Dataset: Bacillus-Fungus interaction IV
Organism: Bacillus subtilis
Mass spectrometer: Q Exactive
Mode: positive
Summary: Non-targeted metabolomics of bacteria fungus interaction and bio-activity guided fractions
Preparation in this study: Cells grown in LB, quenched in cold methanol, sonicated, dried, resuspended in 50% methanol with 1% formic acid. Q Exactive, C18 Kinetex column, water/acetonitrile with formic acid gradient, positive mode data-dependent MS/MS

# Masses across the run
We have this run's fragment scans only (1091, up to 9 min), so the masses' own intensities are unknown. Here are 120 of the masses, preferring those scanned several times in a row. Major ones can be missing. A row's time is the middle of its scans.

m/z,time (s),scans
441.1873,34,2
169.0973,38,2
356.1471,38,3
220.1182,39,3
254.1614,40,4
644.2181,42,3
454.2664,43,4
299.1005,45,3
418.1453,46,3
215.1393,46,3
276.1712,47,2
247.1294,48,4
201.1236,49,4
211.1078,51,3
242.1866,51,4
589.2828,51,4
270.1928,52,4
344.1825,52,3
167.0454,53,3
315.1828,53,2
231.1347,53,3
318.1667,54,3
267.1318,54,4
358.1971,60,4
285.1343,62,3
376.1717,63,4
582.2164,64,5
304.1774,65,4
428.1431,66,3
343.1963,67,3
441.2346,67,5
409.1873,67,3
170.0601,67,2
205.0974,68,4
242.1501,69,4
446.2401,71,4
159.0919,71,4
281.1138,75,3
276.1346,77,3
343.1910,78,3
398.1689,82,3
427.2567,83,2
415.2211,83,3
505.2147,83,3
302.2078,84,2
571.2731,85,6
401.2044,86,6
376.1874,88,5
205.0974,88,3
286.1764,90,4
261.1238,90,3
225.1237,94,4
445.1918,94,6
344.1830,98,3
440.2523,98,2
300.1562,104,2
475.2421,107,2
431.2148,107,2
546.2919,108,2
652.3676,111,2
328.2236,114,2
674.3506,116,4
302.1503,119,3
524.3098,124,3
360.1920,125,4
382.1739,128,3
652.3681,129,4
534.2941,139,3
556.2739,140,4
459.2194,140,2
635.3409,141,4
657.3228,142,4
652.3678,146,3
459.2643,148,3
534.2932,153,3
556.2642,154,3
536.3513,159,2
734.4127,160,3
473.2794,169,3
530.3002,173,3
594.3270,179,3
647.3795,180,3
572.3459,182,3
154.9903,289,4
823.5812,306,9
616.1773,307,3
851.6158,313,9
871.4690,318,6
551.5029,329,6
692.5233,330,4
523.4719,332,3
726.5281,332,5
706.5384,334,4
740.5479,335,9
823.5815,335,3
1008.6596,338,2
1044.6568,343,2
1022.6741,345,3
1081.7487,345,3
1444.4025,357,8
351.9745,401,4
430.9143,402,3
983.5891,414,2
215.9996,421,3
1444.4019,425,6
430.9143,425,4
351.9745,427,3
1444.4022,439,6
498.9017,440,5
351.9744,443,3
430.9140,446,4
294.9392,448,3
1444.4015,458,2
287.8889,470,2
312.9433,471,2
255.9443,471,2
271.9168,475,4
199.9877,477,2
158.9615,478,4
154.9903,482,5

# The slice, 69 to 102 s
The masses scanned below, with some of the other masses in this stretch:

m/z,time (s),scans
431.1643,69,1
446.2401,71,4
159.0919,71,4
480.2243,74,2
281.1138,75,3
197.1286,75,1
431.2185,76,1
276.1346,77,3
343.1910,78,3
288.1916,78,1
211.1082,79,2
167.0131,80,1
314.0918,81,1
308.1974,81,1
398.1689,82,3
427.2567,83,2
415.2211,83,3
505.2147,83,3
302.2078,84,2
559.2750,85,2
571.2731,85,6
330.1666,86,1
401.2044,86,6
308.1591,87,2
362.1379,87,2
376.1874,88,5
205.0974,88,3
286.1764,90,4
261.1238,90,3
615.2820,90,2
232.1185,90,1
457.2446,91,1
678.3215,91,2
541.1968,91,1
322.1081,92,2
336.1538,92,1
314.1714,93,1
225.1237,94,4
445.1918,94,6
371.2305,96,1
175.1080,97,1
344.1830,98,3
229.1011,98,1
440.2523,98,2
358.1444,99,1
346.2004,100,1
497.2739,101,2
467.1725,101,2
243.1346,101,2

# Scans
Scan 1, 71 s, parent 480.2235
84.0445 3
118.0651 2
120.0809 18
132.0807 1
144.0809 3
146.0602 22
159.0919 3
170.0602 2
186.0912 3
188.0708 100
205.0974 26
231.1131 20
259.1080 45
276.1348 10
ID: Tentatively NC(=O)CCC(N)C(=O)NC(Cc1ccccc1)C(=O)NC(Cc1c[nH]c2ccccc12)C(=O)O or a related isomer (C25H29N5O5, [M+H]+). Estimated probability 0.52.
Possible structures (probability): NC(=O)CCC(N)C(=O)NC(Cc1ccccc1)C(=O)NC(Cc1c[nH]c2ccccc12)C(=O)O as [M+H]+, p=0.41; O=C(CCC1NC(=O)C(Cc2ccccc2)NC1=O)NC(Cc1c[nH]c2ccccc12)C(=O)O as [M+NH4]+, p=0.06; something else, p=0.53
Peak formulas, by exact mass: m/z 276.1348 C14H18N3O3+; m/z 259.1080 C14H15N2O3+; m/z 231.1131 C13H15N2O2+; m/z 205.0974 C11H13N2O2+; m/z 188.0708 C11H10NO2+; m/z 146.0602 C9H8NO+; m/z 120.0809 C8H10N+

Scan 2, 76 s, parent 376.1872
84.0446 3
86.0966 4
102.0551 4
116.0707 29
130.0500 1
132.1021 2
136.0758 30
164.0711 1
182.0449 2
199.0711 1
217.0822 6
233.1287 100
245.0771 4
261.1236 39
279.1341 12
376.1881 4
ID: [M+H]+ of C19H25N3O5; probably Pro-Tyr-Pro, O=C(NC(Cc1ccc(O)cc1)C(=O)N1CCCC1C(=O)O)C1CCCN1 or a near isomer. Estimated probability 0.72.
Peak formulas, by exact mass: m/z 376.1881 C19H26N3O5+ (precursor); m/z 279.1341 C14H19N2O4+ (C5H7NO lost); m/z 261.1236 C14H17N2O3+ (C5H9NO2 lost); m/z 233.1287 C13H17N2O2+ (C6H9NO3 lost); m/z 217.0822 C8H13N2O5+ (C11H13N lost); m/z 136.0758 C8H10NO+; m/z 116.0707 C5H10NO2+

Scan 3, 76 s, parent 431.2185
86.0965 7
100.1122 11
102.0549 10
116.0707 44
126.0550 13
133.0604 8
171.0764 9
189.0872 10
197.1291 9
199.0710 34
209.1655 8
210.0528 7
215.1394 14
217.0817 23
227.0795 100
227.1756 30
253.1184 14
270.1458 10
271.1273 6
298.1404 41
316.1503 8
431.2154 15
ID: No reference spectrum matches. Formula candidates: C23H31N2O6+, score 0.58. The first would be C23H30N2O6 as [M+H]+. Under C23H31N2O6+: peaks explained: 253.1184 C12H17N2O4+, 227.1756 C12H23N2O2+, 217.0817 C8H13N2O5+, 215.1394 C10H19N2O3+, 209.1655 C12H21N2O+, 199.0710 C8H11N2O4+, 197.1291 C10H17N2O2+, 189.0872 C7H13N2O4+, 171.0764 C7H11N2O3+, 133.0604 C4H9N2O3+, 126.0550 C6H8NO2+, 116.0707 C5H10NO2+, 102.0549 C4H8NO2+, 100.1122 C6H14N+, 86.0965 C5H12N+.

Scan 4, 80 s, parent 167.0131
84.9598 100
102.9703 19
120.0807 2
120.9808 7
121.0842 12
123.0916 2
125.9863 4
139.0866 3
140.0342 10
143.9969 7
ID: Likely calcium adduct ion: CaC5H7N2O2+. Estimated probability 0.86.

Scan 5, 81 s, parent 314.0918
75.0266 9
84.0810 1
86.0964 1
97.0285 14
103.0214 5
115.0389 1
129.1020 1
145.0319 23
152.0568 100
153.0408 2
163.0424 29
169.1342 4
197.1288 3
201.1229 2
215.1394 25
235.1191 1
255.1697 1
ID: [M+H]+ of C11H15N5O4S, probably CSCC1OC(n2cnc3c(=O)[nH]c(N)nc32)C(O)C1O. Estimated probability 0.74. Likely class: 5'-deoxyribonucleosides.
Possible structures for C11H15N5O4S [M+H]+ (probability): CSCC1OC(n2cnc3c(=O)[nH]c(N)nc32)C(O)C1O, p=0.74; something else, p=0.26
Peak formulas, by exact mass: m/z 163.0424 C6H11O3S+ (*C1OC(CSC)C(O)C1O); m/z 152.0568 C5H6N5O+ protonated guanine; m/z 145.0319 C6H9O2S+ (C5H7N5O2 lost); m/z 103.0214 C4H7OS+; m/z 97.0285 C5H5O2+; m/z 75.0266 C3H7S+

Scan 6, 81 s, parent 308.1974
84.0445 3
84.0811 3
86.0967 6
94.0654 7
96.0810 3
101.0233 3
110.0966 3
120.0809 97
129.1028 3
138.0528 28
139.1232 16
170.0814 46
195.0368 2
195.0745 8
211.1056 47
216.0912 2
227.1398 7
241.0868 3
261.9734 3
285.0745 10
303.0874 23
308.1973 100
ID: Best ion formula, uncertain: C16H26N3O3+. A better scan would help confirm this. Estimated probability 0.87.
Peak formulas, by exact mass: m/z 308.1973 C16H26N3O3+ (precursor); m/z 227.1398 C11H19N2O3+ (C5H7N lost); m/z 170.0814 C8H12NO3+ (C8H14N2 lost); m/z 139.1232 C8H15N2+ (C8H11NO3 lost); m/z 120.0809 C8H10N+ (C8H16N2O3 lost); m/z 94.0654 C6H8N+; m/z 86.0967 C5H12N+

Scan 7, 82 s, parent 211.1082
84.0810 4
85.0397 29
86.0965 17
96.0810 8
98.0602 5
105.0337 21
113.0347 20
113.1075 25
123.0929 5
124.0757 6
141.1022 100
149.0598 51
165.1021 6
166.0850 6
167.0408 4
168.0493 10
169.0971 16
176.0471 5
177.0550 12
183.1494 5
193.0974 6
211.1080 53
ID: Ion formula C10H15N2O3+; adduct and structure open. Estimated probability 0.94.
Peak formulas, by exact mass: m/z 211.1080 C10H15N2O3+ (precursor); m/z 193.0974 C10H13N2O2+ (H2O lost); m/z 169.0971 C8H13N2O2+ (C2H2O lost); m/z 165.1021 C9H13N2O+ (CH2O2 lost); m/z 149.0598 C9H9O2+ (CH6N2O lost); m/z 141.1022 C7H13N2O+ (C3H2O2 lost); m/z 124.0757 C7H10NO+ (C3H5NO2 lost); m/z 113.1075 C6H13N2+ (C4H2O3 lost); m/z 113.0347 C4H5N2O2+ (C6H10O lost); m/z 105.0337 C7H5O+ (C3H10N2O2 lost); m/z 98.0602 C5H8NO+ (C5H7NO2 lost); m/z 96.0810 C6H10N+ (C4H5NO3 lost); m/z 86.0965 C5H12N+ (C5H3NO3 lost); m/z 85.0397 C3H5N2O+ (C7H10O2 lost)

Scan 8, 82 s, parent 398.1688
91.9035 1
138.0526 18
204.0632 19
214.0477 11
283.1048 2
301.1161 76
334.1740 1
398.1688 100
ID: Tentatively Pro-Tyr-Pro, O=C(NC(Cc1ccc(O)cc1)C(=O)N1CCCC1C(=O)O)C1CCCN1 or a related isomer (C19H25N3O5, [M+Na]+). Estimated probability 0.66.
Peak formulas, by exact mass: m/z 398.1688 C19H25N3NaO5+ (precursor); m/z 301.1161 C14H18N2NaO4+ (C5H7NO lost); m/z 214.0477 C10H9NNaO3+ (C9H16N2O2 lost); m/z 204.0632 C9H11NNaO3+ (C10H14N2O2 lost); m/z 138.0526 C5H9NNaO2+

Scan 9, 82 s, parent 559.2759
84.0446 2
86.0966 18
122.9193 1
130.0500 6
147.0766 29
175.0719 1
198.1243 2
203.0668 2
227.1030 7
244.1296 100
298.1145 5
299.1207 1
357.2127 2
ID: Ion formula C23H39N6O10+; adduct and structure open. Estimated probability 0.99.
Peak formulas, by exact mass: m/z 244.1296 C10H18N3O4+; m/z 147.0766 C5H11N2O3+; m/z 130.0500 C5H8NO3+; m/z 86.0966 C5H12N+

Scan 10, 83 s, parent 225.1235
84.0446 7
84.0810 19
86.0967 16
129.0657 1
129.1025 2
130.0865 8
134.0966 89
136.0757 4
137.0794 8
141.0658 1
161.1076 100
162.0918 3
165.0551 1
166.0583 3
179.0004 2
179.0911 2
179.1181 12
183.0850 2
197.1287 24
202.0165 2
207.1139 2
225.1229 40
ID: Ion formula C11H17N2O3+; adduct and structure open. Estimated probability 0.92. Likely class: Carboxylic acids and derivatives.
Peak formulas, by exact mass: m/z 225.1229 C11H17N2O3+ (precursor); m/z 197.1287 C10H17N2O2+ (CO lost); m/z 179.1181 C10H15N2O+ (CH2O2 lost); m/z 161.1076 C10H13N2+ (CH2O2 + H2O lost); m/z 136.0757 C8H10NO+ (C3H7NO2 lost); m/z 134.0966 C9H12N+ (C2H5NO3 lost); m/z 130.0865 C6H12NO2+ (C5H5NO lost); m/z 86.0967 C5H12N+ (C6H5NO3 lost); m/z 84.0810 C5H10N+ (C6H7NO3 lost); m/z 84.0446 C4H6NO+ (C7H11NO2 lost)

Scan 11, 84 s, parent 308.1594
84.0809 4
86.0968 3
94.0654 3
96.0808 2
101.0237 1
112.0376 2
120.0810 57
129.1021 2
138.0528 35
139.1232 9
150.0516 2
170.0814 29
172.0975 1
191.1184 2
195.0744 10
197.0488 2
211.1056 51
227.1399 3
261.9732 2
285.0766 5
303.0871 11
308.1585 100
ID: C13H23N3NaO4+; most likely C13H23N3O4 as [M+Na]+. No structure assigned. Estimated probability 0.97.
Peak formulas, by exact mass: m/z 308.1585 C13H23N3NaO4+ (precursor); m/z 227.1399 C11H19N2O3+ (C2H4NNaO lost); m/z 211.1056 C8H16N2NaO3+ (C5H7NO lost); m/z 195.0744 C7H12N2NaO3+ (C6H11NO lost); m/z 170.0814 C8H12NO3+ (C5H11N2NaO lost); m/z 139.1232 C8H15N2+ (C5H8NNaO4 lost); m/z 138.0528 C5H9NNaO2+ (C8H14N2O2 lost); m/z 129.1021 C6H13N2O+ (C7H10NNaO3 lost); m/z 120.0810 C8H10N+ (C5H13N2NaO4 lost); m/z 94.0654 C6H8N+; m/z 86.0968 C5H12N+; m/z 84.0809 C5H10N+

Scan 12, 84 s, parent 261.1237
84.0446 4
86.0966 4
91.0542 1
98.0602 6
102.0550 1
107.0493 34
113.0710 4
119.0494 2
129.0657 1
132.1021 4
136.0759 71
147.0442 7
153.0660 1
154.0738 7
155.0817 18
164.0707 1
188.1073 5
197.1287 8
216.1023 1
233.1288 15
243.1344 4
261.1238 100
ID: [M+H]+ of C14H16N2O3. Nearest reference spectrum cyclo(tyrosyl-prolyl), O=C1C(Cc2ccc(O)cc2)N=C(O)C2CCCN12; the fit is partial, so an isomer is as likely.
Peak formulas, by exact mass: m/z 261.1238 C14H17N2O3+ (precursor); m/z 233.1288 C13H17N2O2+ (CO lost); m/z 188.1073 C12H14NO+ (C2H3NO2 lost); m/z 155.0817 C7H11N2O2+ (C7H6O lost); m/z 154.0738 C7H10N2O2+•; m/z 147.0442 C9H7O2+ (C5H10N2O lost); m/z 136.0759 C8H10NO+ (C6H7NO2 lost); m/z 119.0494 C8H7O+ (C6H10N2O2 lost); m/z 113.0710 C5H9N2O+ (C9H8O2 lost); m/z 107.0493 C7H7O+ (C7H10N2O2 lost); m/z 98.0602 C5H8NO+ (C9H9NO2 lost)

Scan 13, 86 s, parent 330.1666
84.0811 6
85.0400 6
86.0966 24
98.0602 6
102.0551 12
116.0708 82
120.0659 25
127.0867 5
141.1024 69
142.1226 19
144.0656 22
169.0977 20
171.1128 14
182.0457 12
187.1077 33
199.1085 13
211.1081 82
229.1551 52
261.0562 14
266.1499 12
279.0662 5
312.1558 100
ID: C14H24N3O6+; most likely C14H23N3O6 as [M+H]+. No structure assigned. Estimated probability 0.73.
Peak formulas, by exact mass: m/z 312.1558 C14H22N3O5+ (H2O lost); m/z 266.1499 C13H20N3O3+ (CH2O2 + H2O lost); m/z 229.1551 C11H21N2O3+ (C3H3NO3 lost); m/z 211.1081 C10H15N2O3+ (C4H9NO3 lost); m/z 199.1085 C9H15N2O3+ (C5H9NO3 lost); m/z 187.1077 C8H15N2O3+ (C6H9NO3 lost); m/z 182.0457 C8H8NO4+ (C6H16N2O2 lost); m/z 171.1128 C8H15N2O2+ (C6H9NO4 lost); m/z 169.0977 C8H13N2O2+ (C6H11NO4 lost); m/z 144.0656 C6H10NO3+ (C8H14N2O3 lost); m/z 142.1226 C8H16NO+ (C6H8N2O5 lost); m/z 141.1024 C7H13N2O+ (C7H11NO5 lost); m/z 127.0867 C6H11N2O+; m/z 120.0659 C4H10NO3+; m/z 116.0708 C5H10NO2+; m/z 102.0551 C4H8NO2+; m/z 98.0602 C5H8NO+; m/z 86.0966 C5H12N+; m/z 85.0400 C3H5N2O+; m/z 84.0811 C5H10N+

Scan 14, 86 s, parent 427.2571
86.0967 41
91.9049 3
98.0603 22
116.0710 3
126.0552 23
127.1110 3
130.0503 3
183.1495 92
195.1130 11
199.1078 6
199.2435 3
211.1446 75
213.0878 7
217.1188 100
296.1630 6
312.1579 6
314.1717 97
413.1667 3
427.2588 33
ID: C20H35N4O6+; most likely C20H34N4O6 as [M+H]+. No structure assigned. A better scan would help confirm this. Estimated probability 0.78.
Possible structures for C20H34N4O6 [M+H]+ (probability): CC(C)CC(N)C(=O)N1CCCC1C(=O)N1CCCC1C(=O)NC(C(=O)O)C(C)O (in silico), p=0.09; CCC(C)C(N)C(=O)N1CCCC1C(=O)N1CCCC1C(=O)NC(C(=O)O)C(C)O (in silico), p=0.05; something else, p=0.86
Peak formulas, by exact mass: m/z 427.2588 C20H35N4O6+ (precursor); m/z 314.1717 C14H24N3O5+ (C6H11NO lost); m/z 217.1188 C9H17N2O4+; m/z 213.0878 C9H13N2O4+; m/z 211.1446 C11H19N2O2+; m/z 199.1078 C9H15N2O3+; m/z 195.1130 C10H15N2O2+; m/z 183.1495 C10H19N2O+; m/z 126.0552 C6H8NO2+; m/z 98.0603 C5H8NO+; m/z 86.0967 C5H12N+

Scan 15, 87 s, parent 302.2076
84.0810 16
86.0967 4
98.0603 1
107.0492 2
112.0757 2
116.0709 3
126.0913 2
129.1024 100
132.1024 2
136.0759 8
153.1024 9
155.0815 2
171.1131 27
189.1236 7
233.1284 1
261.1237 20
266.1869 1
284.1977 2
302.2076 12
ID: C14H28N3O4+; most likely C14H27N3O4 as [M+H]+. No structure assigned. Estimated probability 0.99.
Possible structures for C14H27N3O4 [M+H]+ (probability): CC(=O)NC(CCCCN)C(=O)NC(CC(C)C)C(=O)O (in silico), p=0.08; CCC(C)C(NC(=O)C(CCCCN)NC(C)=O)C(=O)O (in silico), p=0.03; something else, p=0.89
Peak formulas, by exact mass: m/z 302.2076 C14H28N3O4+ (precursor); m/z 189.1236 C8H17N2O3+ (C6H11NO lost); m/z 171.1131 C8H15N2O2+ (C6H13NO2 lost); m/z 153.1024 C8H13N2O+ (C6H15NO3 lost); m/z 136.0759 C8H10NO+; m/z 129.1024 C6H13N2O+ (C8H15NO3 lost); m/z 84.0810 C5H10N+

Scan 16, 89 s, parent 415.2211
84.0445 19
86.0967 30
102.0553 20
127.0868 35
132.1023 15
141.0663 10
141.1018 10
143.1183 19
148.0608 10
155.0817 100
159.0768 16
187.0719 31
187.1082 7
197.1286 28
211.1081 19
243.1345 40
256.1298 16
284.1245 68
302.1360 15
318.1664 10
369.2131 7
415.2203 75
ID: C18H31N4O7+; most likely C18H30N4O7 as [M+H]+. No structure assigned. Estimated probability 0.97. Likely class: Polypeptides.
Possible structures for C18H30N4O7 [M+H]+ (probability): CC(C)CC(NC(=O)C(CCC(=O)O)NC(=O)CNC(=O)C1CCCN1)C(=O)O (in silico), p=0.06; CCC(C)C(NC(=O)C(CCC(=O)O)NC(=O)CNC(=O)C1CCCN1)C(=O)O (in silico), p=0.05; something else, p=0.89
Peak formulas, by exact mass: m/z 415.2203 C18H31N4O7+ (precursor); m/z 369.2131 C17H29N4O5+ (CH2O2 lost); m/z 318.1664 C13H24N3O6+ (C5H7NO lost); m/z 302.1360 C12H20N3O6+ (C6H11NO lost); m/z 284.1245 C12H18N3O5+ (C6H13NO2 lost); m/z 256.1298 C11H18N3O4+ (C7H13NO3 lost); m/z 243.1345 C11H19N2O4+ (C7H12N2O3 lost); m/z 211.1081 C10H15N2O3+; m/z 197.1286 C10H17N2O2+; m/z 187.1082 C8H15N2O3+; m/z 187.0719 C7H11N2O4+; m/z 159.0768 C6H11N2O3+; m/z 155.0817 C7H11N2O2+; m/z 148.0608 C5H10NO4+; m/z 143.1183 C7H15N2O+; m/z 141.1018 C7H13N2O+; m/z 141.0663 C6H9N2O2+; m/z 132.1023 C6H14NO2+; m/z 127.0868 C6H11N2O+; m/z 102.0553 C4H8NO2+; m/z 86.0967 C5H12N+; m/z 84.0445 C4H6NO+

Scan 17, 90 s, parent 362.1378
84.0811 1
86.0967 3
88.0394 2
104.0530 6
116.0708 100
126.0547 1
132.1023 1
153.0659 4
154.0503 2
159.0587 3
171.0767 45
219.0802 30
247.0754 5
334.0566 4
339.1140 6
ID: Tentatively Asp-Met-Pro, CSCCC(NC(=O)C(N)CC(=O)O)C(=O)N1CCCC1C(=O)O or a related isomer (C14H23N3O6S, [M+H]+). Estimated probability 0.53. Likely class: Carboxylic acids and derivatives.
Possible structures for C14H23N3O6S [M+H]+ (probability): Asp-Met-Pro, CSCCC(NC(=O)C(N)CC(=O)O)C(=O)N1CCCC1C(=O)O, p=0.41; Met-Asp-Pro, CSCCC(N)C(=O)NC(CC(=O)O)C(=O)N1CCCC1C(=O)O, p=0.04; something else, p=0.55
Peak formulas, by exact mass: m/z 247.0754 C9H15N2O4S+ (C5H9NO2 lost); m/z 219.0802 C8H15N2O3S+ (C6H9NO3 lost); m/z 171.0767 C7H11N2O3+ (C7H13NO3S lost); m/z 116.0708 C5H10NO2+; m/z 104.0530 C4H10NS+

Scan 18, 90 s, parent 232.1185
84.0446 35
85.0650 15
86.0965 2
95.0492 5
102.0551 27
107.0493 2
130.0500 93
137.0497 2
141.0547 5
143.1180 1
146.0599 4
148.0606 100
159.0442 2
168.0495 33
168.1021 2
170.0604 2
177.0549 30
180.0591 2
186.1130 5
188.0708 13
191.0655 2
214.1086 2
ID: C10H18NO5+; most likely C10H17NO5 as [M+H]+. No structure assigned. Estimated probability 0.99. Likely class: Carboxylic acids and derivatives.
Possible structures for C10H17NO5 [M+H]+ (probability): CC(C)CC(=O)NC(CCC(=O)O)C(=O)O, p=0.14; Glu-C5:0, CCCCC(=O)NC(CCC(=O)O)C(=O)O (in silico), p=0.04; something else, p=0.82
Peak formulas, by exact mass: m/z 186.1130 C9H16NO3+ (CH2O2 lost); m/z 148.0606 C5H10NO4+ (C5H8O lost); m/z 141.0547 C7H9O3+ (C3H9NO2 lost); m/z 130.0500 C5H8NO3+ (C5H10O2 lost); m/z 102.0551 C4H8NO2+ (C6H10O3 lost); m/z 95.0492 C6H7O+ (C4H11NO4 lost); m/z 85.0650 C5H9O+ (C5H9NO4 lost); m/z 84.0446 C4H6NO+ (C6H12O4 lost)

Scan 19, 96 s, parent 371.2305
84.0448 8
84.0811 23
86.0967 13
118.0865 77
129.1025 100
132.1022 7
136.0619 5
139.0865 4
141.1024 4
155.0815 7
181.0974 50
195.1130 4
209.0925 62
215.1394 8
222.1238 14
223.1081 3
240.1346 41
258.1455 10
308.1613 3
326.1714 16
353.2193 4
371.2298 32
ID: Best ion formula, uncertain: C17H31N4O5+. Estimated probability 0.54.
Peak formulas, by exact mass: m/z 371.2298 C17H31N4O5+ (precursor); m/z 326.1714 C15H24N3O5+ (C2H7N lost); m/z 258.1455 C11H20N3O4+ (C6H11NO lost); m/z 240.1346 C11H18N3O3+ (C6H13NO2 lost); m/z 222.1238 C11H16N3O2+ (C6H15NO3 lost); m/z 215.1394 C10H19N2O3+ (C7H12N2O2 lost); m/z 209.0925 C10H13N2O3+ (C7H18N2O2 lost); m/z 181.0974 C9H13N2O2+ (C8H18N2O3 lost); m/z 155.0815 C7H11N2O2+; m/z 139.0865 C7H11N2O+; m/z 132.1022 C6H14NO2+; m/z 129.1025 C6H13N2O+; m/z 118.0865 C5H12NO2+; m/z 86.0967 C5H12N+; m/z 84.0811 C5H10N+; m/z 84.0448 C4H6NO+

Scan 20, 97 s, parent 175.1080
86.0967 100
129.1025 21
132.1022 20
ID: Tentatively 2-(carbamoylamino)-3-methylpentanoic acid, CCC(C)C(NC(N)=O)C(=O)O or a related isomer (C7H14N2O3, [M+H]+). Estimated probability 0.51.
Possible structures for C7H14N2O3 [M+H]+ (probability): 2-(carbamoylamino)-3-methylpentanoic acid, CCC(C)C(NC(N)=O)C(=O)O, p=0.40; CC(C)CC(NC(N)=O)C(=O)O, p=0.04; something else, p=0.56
Peak formulas, by exact mass: m/z 132.1022 C6H14NO2+ (HNCO lost); m/z 129.1025 C6H13N2O+ (CH2O2 lost); m/z 86.0967 C5H12N+ (C2H3NO3 lost)

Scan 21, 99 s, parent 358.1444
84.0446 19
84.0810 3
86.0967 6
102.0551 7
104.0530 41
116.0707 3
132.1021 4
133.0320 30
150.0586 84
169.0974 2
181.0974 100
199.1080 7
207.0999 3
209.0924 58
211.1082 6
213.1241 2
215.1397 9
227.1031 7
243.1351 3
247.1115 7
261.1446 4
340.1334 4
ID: Best ion formula, uncertain: C15H24N3O5S+. Estimated probability 0.77.
Peak formulas, by exact mass: m/z 340.1334 C15H22N3O4S+ (H2O lost); m/z 247.1115 C10H19N2O3S+ (C5H5NO2 lost); m/z 227.1031 C10H15N2O4+ (C5H9NOS lost); m/z 215.1397 C10H19N2O3+ (C5H5NO2S lost); m/z 211.1082 C10H15N2O3+ (C5H9NO2S lost); m/z 209.0924 C10H13N2O3+ (C5H11NO2S lost); m/z 199.1080 C9H15N2O3+ (C6H9NO2S lost); m/z 181.0974 C9H13N2O2+ (C6H11NO3S lost); m/z 150.0586 C5H12NO2S+; m/z 133.0320 C5H9O2S+; m/z 132.1021 C6H14NO2+; m/z 104.0530 C4H10NS+; m/z 102.0551 C4H8NO2+; m/z 86.0967 C5H12N+; m/z 84.0446 C4H6NO+

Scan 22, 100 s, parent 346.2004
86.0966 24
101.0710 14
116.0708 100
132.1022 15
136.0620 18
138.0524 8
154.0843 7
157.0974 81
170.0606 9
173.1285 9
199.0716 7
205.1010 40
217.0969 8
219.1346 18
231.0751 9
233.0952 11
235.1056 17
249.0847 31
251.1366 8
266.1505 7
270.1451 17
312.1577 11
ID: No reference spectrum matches. No confident formula. By mass alone: 157.0974 C7H13N2O2+, 132.1022 C6H14NO2+, 116.0708 C5H10NO2+, 101.0710 C4H9N2O+, 86.0966 C5H12N+. Commonly read as 86.0966 (leucine or isoleucine immonium), though other structures fit.

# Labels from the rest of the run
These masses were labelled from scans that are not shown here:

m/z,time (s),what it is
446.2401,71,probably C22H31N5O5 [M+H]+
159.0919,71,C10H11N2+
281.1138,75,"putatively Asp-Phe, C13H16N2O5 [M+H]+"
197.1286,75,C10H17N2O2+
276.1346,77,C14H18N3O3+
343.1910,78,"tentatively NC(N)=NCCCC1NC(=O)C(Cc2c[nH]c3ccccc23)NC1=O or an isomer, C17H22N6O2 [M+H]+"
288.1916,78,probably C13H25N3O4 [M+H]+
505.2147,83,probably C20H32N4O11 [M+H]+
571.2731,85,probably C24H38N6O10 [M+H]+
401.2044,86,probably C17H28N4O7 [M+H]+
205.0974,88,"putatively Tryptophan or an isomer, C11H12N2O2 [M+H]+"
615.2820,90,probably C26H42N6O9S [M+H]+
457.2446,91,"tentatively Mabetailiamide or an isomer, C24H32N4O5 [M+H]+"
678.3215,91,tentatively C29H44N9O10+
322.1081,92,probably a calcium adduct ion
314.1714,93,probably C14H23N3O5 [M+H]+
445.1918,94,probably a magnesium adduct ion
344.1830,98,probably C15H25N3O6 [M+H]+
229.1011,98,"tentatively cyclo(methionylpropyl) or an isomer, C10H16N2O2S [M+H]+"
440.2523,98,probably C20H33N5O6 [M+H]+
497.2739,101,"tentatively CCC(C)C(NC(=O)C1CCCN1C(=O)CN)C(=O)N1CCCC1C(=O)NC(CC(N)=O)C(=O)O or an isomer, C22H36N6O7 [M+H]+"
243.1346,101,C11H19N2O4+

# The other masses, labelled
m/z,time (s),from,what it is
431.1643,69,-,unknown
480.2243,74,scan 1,"tentatively NC(=O)CCC(N)C(=O)NC(Cc1ccccc1)C(=O)NC(Cc1c[nH]c2ccccc12)C(=O)O or an isomer, C25H29N5O5 [M+H]+"
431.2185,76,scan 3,unknown
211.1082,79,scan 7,C10H15N2O3+
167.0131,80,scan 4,probably a calcium adduct ion
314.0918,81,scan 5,"likely CSCC1OC(n2cnc3c(=O)[nH]c(N)nc32)C(O)C1O, C11H15N5O4S [M+H]+"
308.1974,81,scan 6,tentatively C16H26N3O3+
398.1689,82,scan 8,"tentatively Pro-Tyr-Pro or an isomer, C19H25N3O5 [M+Na]+"
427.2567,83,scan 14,probably C20H34N4O6 [M+H]+
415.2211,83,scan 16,probably C18H30N4O7 [M+H]+
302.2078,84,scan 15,probably C14H27N3O4 [M+H]+
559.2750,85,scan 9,C23H39N6O10+
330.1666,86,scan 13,probably C14H23N3O6 [M+H]+
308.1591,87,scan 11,probably C13H23N3O4 [M+Na]+
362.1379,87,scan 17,"tentatively Asp-Met-Pro or an isomer, C14H23N3O6S [M+H]+"
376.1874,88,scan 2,"likely Pro-Tyr-Pro or an isomer, C19H25N3O5 [M+H]+"
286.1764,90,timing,probably [M+H]+ of the molecule that gives 308.1591 (C13H23N3O4)
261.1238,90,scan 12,"tentatively cyclo(tyrosyl-prolyl) or an isomer, C14H16N2O3 [M+H]+"
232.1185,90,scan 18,probably C10H17NO5 [M+H]+
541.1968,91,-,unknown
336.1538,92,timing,probably [M+Na]+ of the molecule that gives 314.1714 (C14H23N3O5)
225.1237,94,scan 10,C11H17N2O3+
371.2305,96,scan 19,tentatively C17H31N4O5+
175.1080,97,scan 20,"tentatively 2-(carbamoylamino)-3-methylpentanoic acid or an isomer, C7H14N2O3 [M+H]+"
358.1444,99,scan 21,tentatively C15H24N3O5S+
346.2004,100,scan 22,unknown
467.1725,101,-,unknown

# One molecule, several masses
- At 87 s, 2 masses probably come from one molecule, C13H23N3O4: 308.1591 [M+Na]+ and 286.1764 [M+H]+.
- At 93 s, 2 masses probably come from one molecule, C14H23N3O5: 314.1714 [M+H]+ and 336.1538 [M+Na]+.